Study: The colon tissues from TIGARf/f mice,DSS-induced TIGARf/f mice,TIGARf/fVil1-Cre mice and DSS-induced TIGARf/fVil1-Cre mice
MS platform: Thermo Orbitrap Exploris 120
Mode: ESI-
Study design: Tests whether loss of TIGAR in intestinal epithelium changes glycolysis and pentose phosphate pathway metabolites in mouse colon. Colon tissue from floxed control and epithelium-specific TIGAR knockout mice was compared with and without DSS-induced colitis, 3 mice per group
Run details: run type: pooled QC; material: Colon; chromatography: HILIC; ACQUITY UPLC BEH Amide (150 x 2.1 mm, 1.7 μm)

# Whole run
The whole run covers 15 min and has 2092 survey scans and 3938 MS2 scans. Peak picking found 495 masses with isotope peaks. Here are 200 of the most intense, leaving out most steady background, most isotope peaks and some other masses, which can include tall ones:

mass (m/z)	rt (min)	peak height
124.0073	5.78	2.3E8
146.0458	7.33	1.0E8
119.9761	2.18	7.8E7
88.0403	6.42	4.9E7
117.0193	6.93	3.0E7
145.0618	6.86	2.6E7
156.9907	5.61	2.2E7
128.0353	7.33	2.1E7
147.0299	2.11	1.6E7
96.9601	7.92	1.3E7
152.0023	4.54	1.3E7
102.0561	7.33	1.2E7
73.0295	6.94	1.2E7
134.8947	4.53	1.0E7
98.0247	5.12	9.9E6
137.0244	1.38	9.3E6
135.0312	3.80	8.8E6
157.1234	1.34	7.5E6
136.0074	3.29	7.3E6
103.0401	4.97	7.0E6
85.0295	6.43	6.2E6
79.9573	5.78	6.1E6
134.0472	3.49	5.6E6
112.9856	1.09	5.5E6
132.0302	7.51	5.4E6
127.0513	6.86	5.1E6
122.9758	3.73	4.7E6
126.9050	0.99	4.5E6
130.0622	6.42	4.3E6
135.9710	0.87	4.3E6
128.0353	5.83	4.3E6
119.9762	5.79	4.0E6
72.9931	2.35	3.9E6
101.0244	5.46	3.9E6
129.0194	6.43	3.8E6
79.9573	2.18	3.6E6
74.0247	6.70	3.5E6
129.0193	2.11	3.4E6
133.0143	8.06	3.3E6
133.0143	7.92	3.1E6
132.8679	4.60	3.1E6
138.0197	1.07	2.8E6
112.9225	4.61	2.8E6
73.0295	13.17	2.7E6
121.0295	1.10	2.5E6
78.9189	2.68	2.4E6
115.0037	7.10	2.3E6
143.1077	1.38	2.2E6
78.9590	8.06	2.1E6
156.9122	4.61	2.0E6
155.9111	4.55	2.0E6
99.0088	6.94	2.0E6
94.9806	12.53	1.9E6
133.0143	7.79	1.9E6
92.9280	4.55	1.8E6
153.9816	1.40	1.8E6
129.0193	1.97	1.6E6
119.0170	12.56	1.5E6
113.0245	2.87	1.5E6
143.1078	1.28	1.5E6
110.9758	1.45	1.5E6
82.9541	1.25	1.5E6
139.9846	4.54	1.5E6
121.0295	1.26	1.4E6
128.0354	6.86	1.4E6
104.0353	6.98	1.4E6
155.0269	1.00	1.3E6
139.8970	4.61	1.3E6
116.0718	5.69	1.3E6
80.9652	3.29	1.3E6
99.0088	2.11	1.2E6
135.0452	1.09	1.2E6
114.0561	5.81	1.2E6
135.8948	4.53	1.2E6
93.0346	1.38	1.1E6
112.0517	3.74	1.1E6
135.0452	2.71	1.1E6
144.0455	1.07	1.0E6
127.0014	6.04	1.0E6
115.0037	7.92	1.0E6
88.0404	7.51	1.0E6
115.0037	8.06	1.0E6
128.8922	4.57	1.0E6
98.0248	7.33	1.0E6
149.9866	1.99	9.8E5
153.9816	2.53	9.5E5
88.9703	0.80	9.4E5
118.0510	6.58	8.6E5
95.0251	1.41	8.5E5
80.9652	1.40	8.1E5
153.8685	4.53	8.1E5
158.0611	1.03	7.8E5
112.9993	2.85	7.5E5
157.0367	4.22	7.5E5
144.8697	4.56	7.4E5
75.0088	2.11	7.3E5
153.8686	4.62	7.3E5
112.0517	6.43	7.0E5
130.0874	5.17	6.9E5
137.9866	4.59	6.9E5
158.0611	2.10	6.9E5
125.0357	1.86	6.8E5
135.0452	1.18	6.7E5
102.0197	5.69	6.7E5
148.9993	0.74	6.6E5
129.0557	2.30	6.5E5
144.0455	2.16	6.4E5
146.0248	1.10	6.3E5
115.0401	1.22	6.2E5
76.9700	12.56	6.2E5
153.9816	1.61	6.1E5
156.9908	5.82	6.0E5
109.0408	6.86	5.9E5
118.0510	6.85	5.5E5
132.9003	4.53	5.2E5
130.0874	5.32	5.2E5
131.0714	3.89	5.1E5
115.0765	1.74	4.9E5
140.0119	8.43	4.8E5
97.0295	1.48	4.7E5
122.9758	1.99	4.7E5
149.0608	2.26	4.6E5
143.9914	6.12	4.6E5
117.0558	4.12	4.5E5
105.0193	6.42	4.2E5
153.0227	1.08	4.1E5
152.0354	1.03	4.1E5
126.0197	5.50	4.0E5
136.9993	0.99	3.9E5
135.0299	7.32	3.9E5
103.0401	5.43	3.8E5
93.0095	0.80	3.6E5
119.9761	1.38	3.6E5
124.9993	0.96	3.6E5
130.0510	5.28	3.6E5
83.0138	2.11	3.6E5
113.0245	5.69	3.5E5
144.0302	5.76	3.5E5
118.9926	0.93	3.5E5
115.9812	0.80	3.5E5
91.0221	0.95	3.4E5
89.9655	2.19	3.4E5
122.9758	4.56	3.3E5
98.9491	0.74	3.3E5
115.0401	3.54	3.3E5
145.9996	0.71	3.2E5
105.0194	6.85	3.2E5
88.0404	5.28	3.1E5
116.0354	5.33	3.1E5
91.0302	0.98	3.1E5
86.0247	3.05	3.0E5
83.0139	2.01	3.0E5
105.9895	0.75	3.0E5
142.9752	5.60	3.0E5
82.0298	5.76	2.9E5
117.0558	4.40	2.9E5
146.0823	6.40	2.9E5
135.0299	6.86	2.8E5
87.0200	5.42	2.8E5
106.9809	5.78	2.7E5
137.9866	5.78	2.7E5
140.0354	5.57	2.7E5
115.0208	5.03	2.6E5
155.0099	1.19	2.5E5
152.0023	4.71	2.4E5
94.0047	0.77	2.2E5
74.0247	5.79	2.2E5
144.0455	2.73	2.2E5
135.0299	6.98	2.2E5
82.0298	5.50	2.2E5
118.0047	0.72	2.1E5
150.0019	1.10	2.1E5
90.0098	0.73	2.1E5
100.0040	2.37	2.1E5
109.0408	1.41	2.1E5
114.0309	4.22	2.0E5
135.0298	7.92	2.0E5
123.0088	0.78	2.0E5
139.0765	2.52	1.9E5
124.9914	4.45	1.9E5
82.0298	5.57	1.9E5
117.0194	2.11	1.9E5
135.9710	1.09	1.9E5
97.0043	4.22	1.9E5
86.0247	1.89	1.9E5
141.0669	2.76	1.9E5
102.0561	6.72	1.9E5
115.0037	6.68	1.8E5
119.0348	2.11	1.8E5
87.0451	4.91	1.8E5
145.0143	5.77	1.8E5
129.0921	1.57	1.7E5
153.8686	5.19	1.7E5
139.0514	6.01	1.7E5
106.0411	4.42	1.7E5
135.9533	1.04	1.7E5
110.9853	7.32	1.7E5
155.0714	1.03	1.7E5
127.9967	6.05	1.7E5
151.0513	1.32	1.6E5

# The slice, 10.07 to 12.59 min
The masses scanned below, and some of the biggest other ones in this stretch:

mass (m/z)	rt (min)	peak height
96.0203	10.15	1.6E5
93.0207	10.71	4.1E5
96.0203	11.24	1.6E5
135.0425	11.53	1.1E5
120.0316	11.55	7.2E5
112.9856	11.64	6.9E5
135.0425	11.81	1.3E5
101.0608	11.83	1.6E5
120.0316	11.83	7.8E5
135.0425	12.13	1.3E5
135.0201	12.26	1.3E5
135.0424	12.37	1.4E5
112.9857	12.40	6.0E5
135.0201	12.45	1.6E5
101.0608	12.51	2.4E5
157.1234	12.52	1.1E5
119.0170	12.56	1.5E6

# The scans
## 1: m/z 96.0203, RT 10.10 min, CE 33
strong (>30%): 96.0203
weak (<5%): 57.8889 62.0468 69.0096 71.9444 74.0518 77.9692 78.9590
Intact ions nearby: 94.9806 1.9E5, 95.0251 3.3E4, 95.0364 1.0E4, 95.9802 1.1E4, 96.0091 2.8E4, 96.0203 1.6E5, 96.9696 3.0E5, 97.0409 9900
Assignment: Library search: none. Formula: undetermined. Precursor loses HCN to 69.0096. Fragments with one fitting formula: 69.0096 C2HN2O-.

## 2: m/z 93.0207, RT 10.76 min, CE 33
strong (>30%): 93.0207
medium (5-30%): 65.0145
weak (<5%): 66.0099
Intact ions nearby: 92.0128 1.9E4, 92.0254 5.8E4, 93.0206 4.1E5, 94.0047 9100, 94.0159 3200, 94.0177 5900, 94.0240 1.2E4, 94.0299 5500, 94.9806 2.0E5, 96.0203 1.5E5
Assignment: Likely formula C3H2N4 ([M-H]-, ion C3HN4-).

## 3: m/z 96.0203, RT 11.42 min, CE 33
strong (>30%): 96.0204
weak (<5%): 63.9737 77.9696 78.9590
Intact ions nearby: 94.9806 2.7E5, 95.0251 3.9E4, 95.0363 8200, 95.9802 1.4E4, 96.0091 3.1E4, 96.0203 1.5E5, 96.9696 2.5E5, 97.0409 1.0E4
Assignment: Likely inorganic or metal-containing ion. A better scan would help confirm this. (p = 0.78)

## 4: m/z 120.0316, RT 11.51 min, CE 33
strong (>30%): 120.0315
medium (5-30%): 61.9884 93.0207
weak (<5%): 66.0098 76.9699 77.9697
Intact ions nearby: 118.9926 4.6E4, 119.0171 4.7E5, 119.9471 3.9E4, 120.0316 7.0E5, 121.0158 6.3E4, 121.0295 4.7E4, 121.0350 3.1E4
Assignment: Composition C4H2N5-; not identified further. (p = 1.00)

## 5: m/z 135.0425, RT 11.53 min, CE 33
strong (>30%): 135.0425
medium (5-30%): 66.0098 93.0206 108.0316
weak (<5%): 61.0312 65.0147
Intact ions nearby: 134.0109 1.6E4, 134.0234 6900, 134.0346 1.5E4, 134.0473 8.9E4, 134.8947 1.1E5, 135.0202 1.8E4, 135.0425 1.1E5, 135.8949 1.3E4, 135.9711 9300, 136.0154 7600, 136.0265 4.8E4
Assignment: Likely formula C4H4N6 ([M-H]-, ion C4H3N6-). (p = 0.99)

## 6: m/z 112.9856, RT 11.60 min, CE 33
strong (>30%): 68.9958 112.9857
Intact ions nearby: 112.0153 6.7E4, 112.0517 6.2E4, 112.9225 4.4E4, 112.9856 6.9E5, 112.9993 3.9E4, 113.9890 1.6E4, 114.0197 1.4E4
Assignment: [M-H]- of C2HF3O2, probably Trifluoroacetic acid, O=C(O)C(F)(F)F. A better scan would help confirm this. (p = 0.77).
Possible structures for C2HF3O2 [M-H]- (probability):
- Trifluoroacetic acid, O=C(O)C(F)(F)F, p=0.77
- other, p=0.23
Annotated peaks:
- 68.9958: CF3- (CO2 lost)
- 112.9857: C2F3O2- precursor

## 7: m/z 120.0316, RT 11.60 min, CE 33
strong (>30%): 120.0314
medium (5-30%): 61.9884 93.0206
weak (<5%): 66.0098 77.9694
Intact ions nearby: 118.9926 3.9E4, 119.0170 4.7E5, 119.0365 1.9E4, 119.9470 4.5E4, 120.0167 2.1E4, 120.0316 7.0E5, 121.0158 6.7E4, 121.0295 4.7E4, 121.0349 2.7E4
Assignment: Composition C4H2N5-; not identified further. (p = 1.00)

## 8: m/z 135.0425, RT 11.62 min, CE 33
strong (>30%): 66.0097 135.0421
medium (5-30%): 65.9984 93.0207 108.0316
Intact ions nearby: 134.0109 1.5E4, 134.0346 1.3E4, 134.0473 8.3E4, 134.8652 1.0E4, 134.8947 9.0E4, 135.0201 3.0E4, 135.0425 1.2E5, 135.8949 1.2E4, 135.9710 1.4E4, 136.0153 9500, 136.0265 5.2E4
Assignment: Likely formula C4H4N6 ([M-H]-, ion C4H3N6-). (p = 0.98)

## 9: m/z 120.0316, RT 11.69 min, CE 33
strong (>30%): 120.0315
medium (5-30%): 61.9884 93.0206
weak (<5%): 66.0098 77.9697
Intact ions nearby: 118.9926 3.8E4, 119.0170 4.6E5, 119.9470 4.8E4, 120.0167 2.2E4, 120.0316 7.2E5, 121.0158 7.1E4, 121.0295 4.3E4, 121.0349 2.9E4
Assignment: Composition C4H2N5-; not identified further. (p = 1.00)

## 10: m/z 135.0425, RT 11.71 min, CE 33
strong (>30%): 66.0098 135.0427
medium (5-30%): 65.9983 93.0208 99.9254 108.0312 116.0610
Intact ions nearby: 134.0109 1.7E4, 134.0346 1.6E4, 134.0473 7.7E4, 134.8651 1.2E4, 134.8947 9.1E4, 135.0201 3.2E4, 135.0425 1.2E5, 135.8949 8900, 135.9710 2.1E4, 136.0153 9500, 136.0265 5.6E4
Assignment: Likely formula C4H4N6 ([M-H]-, ion C4H3N6-). (p = 0.97)

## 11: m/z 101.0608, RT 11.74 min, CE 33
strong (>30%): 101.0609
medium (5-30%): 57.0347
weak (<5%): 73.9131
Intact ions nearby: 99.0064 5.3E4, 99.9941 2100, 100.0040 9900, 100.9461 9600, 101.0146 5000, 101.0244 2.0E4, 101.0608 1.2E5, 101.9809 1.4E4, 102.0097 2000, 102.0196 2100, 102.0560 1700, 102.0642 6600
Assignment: Likely formula C5H10O2 ([M-H]-, ion C5H9O2-). A better scan would help confirm this. (p = 0.73).
Annotated peaks:
- 57.0347: C3H5O- (C2H4O lost)
- 101.0609: C5H9O2- precursor

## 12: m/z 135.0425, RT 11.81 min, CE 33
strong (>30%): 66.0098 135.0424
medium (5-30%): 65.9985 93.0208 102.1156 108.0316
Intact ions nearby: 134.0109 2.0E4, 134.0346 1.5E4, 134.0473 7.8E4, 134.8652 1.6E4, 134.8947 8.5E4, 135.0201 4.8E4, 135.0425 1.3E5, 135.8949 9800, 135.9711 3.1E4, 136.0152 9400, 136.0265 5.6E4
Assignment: Likely formula C4H4N6 ([M-H]-, ion C4H3N6-). (p = 0.97)

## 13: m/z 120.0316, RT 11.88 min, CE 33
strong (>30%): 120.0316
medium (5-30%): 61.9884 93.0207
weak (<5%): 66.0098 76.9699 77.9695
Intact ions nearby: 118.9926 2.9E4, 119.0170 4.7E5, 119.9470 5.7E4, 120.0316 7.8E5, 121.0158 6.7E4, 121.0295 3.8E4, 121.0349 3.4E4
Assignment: Composition C4H2N5-; not identified further. (p = 1.00)

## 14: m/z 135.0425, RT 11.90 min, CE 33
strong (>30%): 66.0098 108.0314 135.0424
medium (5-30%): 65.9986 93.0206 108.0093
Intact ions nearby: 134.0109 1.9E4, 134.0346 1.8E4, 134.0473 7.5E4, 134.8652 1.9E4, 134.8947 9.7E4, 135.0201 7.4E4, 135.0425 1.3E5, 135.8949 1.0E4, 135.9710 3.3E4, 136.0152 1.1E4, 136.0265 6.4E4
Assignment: Likely formula C4H4N6 ([M-H]-, ion C4H3N6-). (p = 0.97)

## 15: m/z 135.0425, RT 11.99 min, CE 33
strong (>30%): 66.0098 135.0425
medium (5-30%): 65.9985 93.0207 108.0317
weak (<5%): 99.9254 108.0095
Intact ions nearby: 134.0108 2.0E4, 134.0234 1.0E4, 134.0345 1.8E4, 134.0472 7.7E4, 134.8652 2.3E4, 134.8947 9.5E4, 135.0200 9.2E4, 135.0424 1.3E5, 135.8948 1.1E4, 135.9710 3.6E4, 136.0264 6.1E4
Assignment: Likely formula C4H4N6 ([M-H]-, ion C4H3N6-). (p = 0.98)

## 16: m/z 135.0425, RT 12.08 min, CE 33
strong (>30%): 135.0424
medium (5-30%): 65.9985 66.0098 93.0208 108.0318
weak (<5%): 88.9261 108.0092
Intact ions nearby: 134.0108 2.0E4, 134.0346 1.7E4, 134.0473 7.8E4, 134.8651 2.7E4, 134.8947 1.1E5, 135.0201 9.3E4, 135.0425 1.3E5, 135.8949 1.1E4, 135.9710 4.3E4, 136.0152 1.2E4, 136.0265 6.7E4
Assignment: Likely formula C4H4N6 ([M-H]-, ion C4H3N6-). (p = 0.97)

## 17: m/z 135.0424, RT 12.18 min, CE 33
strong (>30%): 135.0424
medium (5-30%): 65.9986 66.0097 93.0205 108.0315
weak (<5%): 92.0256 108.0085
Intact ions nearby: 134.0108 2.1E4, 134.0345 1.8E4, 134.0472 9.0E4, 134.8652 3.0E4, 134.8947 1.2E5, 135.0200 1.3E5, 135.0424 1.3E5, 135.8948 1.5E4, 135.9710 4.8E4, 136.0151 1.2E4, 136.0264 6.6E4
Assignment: Likely formula C4H4N6 ([M-H]-, ion C4H3N6-). (p = 0.95)

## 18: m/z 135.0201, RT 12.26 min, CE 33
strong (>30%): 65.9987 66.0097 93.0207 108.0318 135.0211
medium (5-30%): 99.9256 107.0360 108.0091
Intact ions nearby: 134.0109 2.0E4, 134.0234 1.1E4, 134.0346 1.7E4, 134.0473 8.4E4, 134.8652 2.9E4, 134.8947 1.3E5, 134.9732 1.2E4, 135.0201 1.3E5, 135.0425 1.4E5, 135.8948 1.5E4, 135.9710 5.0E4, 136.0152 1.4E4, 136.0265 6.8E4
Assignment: Best ion formula, uncertain: C6H3N2O2-. The spectrum may be mixed.

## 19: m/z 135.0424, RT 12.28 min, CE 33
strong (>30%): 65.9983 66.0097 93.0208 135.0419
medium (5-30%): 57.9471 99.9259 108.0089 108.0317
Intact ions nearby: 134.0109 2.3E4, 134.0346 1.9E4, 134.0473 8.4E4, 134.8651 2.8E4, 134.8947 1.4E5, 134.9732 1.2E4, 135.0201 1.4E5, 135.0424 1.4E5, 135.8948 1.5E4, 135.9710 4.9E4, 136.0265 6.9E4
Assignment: Likely formula C4H4N6 ([M-H]-, ion C4H3N6-). (p = 0.94)

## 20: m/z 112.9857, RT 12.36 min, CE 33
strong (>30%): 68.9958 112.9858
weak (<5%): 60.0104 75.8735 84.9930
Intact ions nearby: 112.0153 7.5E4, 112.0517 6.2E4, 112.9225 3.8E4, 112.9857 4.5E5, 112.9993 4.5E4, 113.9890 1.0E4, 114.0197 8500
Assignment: Likely formula C2HF3O2 ([M-H]-, ion C2F3O2-). (p = 0.98).
Possible structures for C2HF3O2 [M-H]- (probability):
- Trifluoroacetic acid, O=C(O)C(F)(F)F, p=0.30
- 2,2-difluoro-2-hydroxyacetyl fluoride, O=C(F)C(O)(F)F, p=0.06
- other, p=0.64
Annotated peaks:
- 68.9958: CF3- (CO2 lost)
- 112.9858: C2F3O2- precursor

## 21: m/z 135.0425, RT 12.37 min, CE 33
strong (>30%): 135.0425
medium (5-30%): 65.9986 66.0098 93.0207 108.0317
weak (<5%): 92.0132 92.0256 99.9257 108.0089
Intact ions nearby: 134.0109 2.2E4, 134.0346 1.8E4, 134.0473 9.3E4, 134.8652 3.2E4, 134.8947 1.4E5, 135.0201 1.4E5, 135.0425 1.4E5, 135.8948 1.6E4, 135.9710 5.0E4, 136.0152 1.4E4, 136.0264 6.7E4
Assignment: Likely formula C4H4N6 ([M-H]-, ion C4H3N6-). (p = 0.96)

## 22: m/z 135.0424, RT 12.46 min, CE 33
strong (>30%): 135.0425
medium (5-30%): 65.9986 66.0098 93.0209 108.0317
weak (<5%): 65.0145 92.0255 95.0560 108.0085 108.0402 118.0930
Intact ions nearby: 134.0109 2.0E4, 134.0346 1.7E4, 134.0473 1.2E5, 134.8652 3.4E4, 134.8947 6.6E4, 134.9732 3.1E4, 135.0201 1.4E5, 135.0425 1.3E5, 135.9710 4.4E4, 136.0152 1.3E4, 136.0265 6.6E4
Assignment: Likely formula C4H4N6 ([M-H]-, ion C4H3N6-). (p = 0.94)

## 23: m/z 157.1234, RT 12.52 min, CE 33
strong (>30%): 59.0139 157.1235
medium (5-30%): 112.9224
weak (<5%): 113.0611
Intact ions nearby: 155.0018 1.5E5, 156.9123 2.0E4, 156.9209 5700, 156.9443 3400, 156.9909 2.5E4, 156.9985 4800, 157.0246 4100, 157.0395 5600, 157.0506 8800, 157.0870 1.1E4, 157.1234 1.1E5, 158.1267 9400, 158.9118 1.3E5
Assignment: Likely formula C9H18O2 ([M-H]-, ion C9H17O2-). (p = 0.98).
Annotated peaks:
- 59.0139: C2H3O2- (C7H14 lost)
- 113.0611: C6H9O2- (C3H8 lost)
- 157.1235: C9H17O2- precursor

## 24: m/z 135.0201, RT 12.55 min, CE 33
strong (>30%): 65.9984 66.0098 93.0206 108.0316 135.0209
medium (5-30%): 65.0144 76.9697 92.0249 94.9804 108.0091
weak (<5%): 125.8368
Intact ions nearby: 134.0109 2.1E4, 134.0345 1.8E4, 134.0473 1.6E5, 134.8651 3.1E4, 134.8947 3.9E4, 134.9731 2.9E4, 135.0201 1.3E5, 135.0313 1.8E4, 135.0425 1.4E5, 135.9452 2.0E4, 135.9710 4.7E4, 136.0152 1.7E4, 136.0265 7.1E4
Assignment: Best ion formula, uncertain: C6H3N2O2-. The spectrum may be mixed.

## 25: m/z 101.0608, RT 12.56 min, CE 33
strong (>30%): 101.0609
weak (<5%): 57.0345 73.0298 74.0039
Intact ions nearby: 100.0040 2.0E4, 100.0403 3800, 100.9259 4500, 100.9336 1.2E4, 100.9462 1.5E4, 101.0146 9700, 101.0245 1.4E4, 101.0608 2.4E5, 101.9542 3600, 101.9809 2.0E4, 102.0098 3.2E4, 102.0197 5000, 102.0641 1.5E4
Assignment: Likely formula C5H10O2 ([M-H]-, ion C5H9O2-). (p = 0.75).
Possible structures for C5H10O2 [M-H]- (probability):
- isovalerate, CC(C)CC(=O)O, p=0.23
- 2-methylbutanoate, CCC(C)C(=O)O, p=0.14
- other, p=0.63
Annotated peaks:
- 57.0345: C3H5O- (C2H4O lost)
- 73.0298: C3H5O2- (C2H4 lost)
- 101.0609: C5H9O2- precursor

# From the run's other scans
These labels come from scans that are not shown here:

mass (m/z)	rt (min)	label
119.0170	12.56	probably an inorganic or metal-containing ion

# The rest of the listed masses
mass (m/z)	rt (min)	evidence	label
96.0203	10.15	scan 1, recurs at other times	unassigned (perhaps background, or a peak's tail)
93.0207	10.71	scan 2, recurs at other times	probably C3H2N4 [M-H]- (perhaps background, or a peak's tail)
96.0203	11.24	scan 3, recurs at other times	probably an inorganic or metal-containing ion (perhaps background, or a peak's tail)
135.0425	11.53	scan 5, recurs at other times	probably C4H4N6 [M-H]- (perhaps background, or a peak's tail)
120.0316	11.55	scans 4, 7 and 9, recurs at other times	C4H2N5- (perhaps background, or a peak's tail)
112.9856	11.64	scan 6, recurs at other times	likely Trifluoroacetic acid, C2HF3O2 [M-H]-, usually a lab contaminant (perhaps background, or a peak's tail)
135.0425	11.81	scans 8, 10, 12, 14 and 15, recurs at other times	probably C4H4N6 [M-H]- (perhaps background, or a peak's tail)
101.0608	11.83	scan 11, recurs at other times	probably C5H10O2 [M-H]- (perhaps background, or a peak's tail)
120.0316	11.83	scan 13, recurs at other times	C4H2N5- (perhaps background, or a peak's tail)
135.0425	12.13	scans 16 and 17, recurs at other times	probably C4H4N6 [M-H]- (perhaps background, or a peak's tail)
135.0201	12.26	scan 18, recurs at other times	tentatively C6H3N2O2- (the spectrum may be mixed) (perhaps background, or a peak's tail)
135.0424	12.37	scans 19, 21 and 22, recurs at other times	probably C4H4N6 [M-H]- (perhaps background, or a peak's tail)
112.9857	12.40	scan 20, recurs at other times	probably C2HF3O2 [M-H]- (perhaps background, or a peak's tail)
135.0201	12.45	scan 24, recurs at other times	tentatively C6H3N2O2- (the spectrum may be mixed) (perhaps background, or a peak's tail)
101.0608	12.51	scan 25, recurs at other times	probably C5H10O2 [M-H]- (perhaps background, or a peak's tail)
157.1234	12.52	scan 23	probably C9H18O2 [M-H]-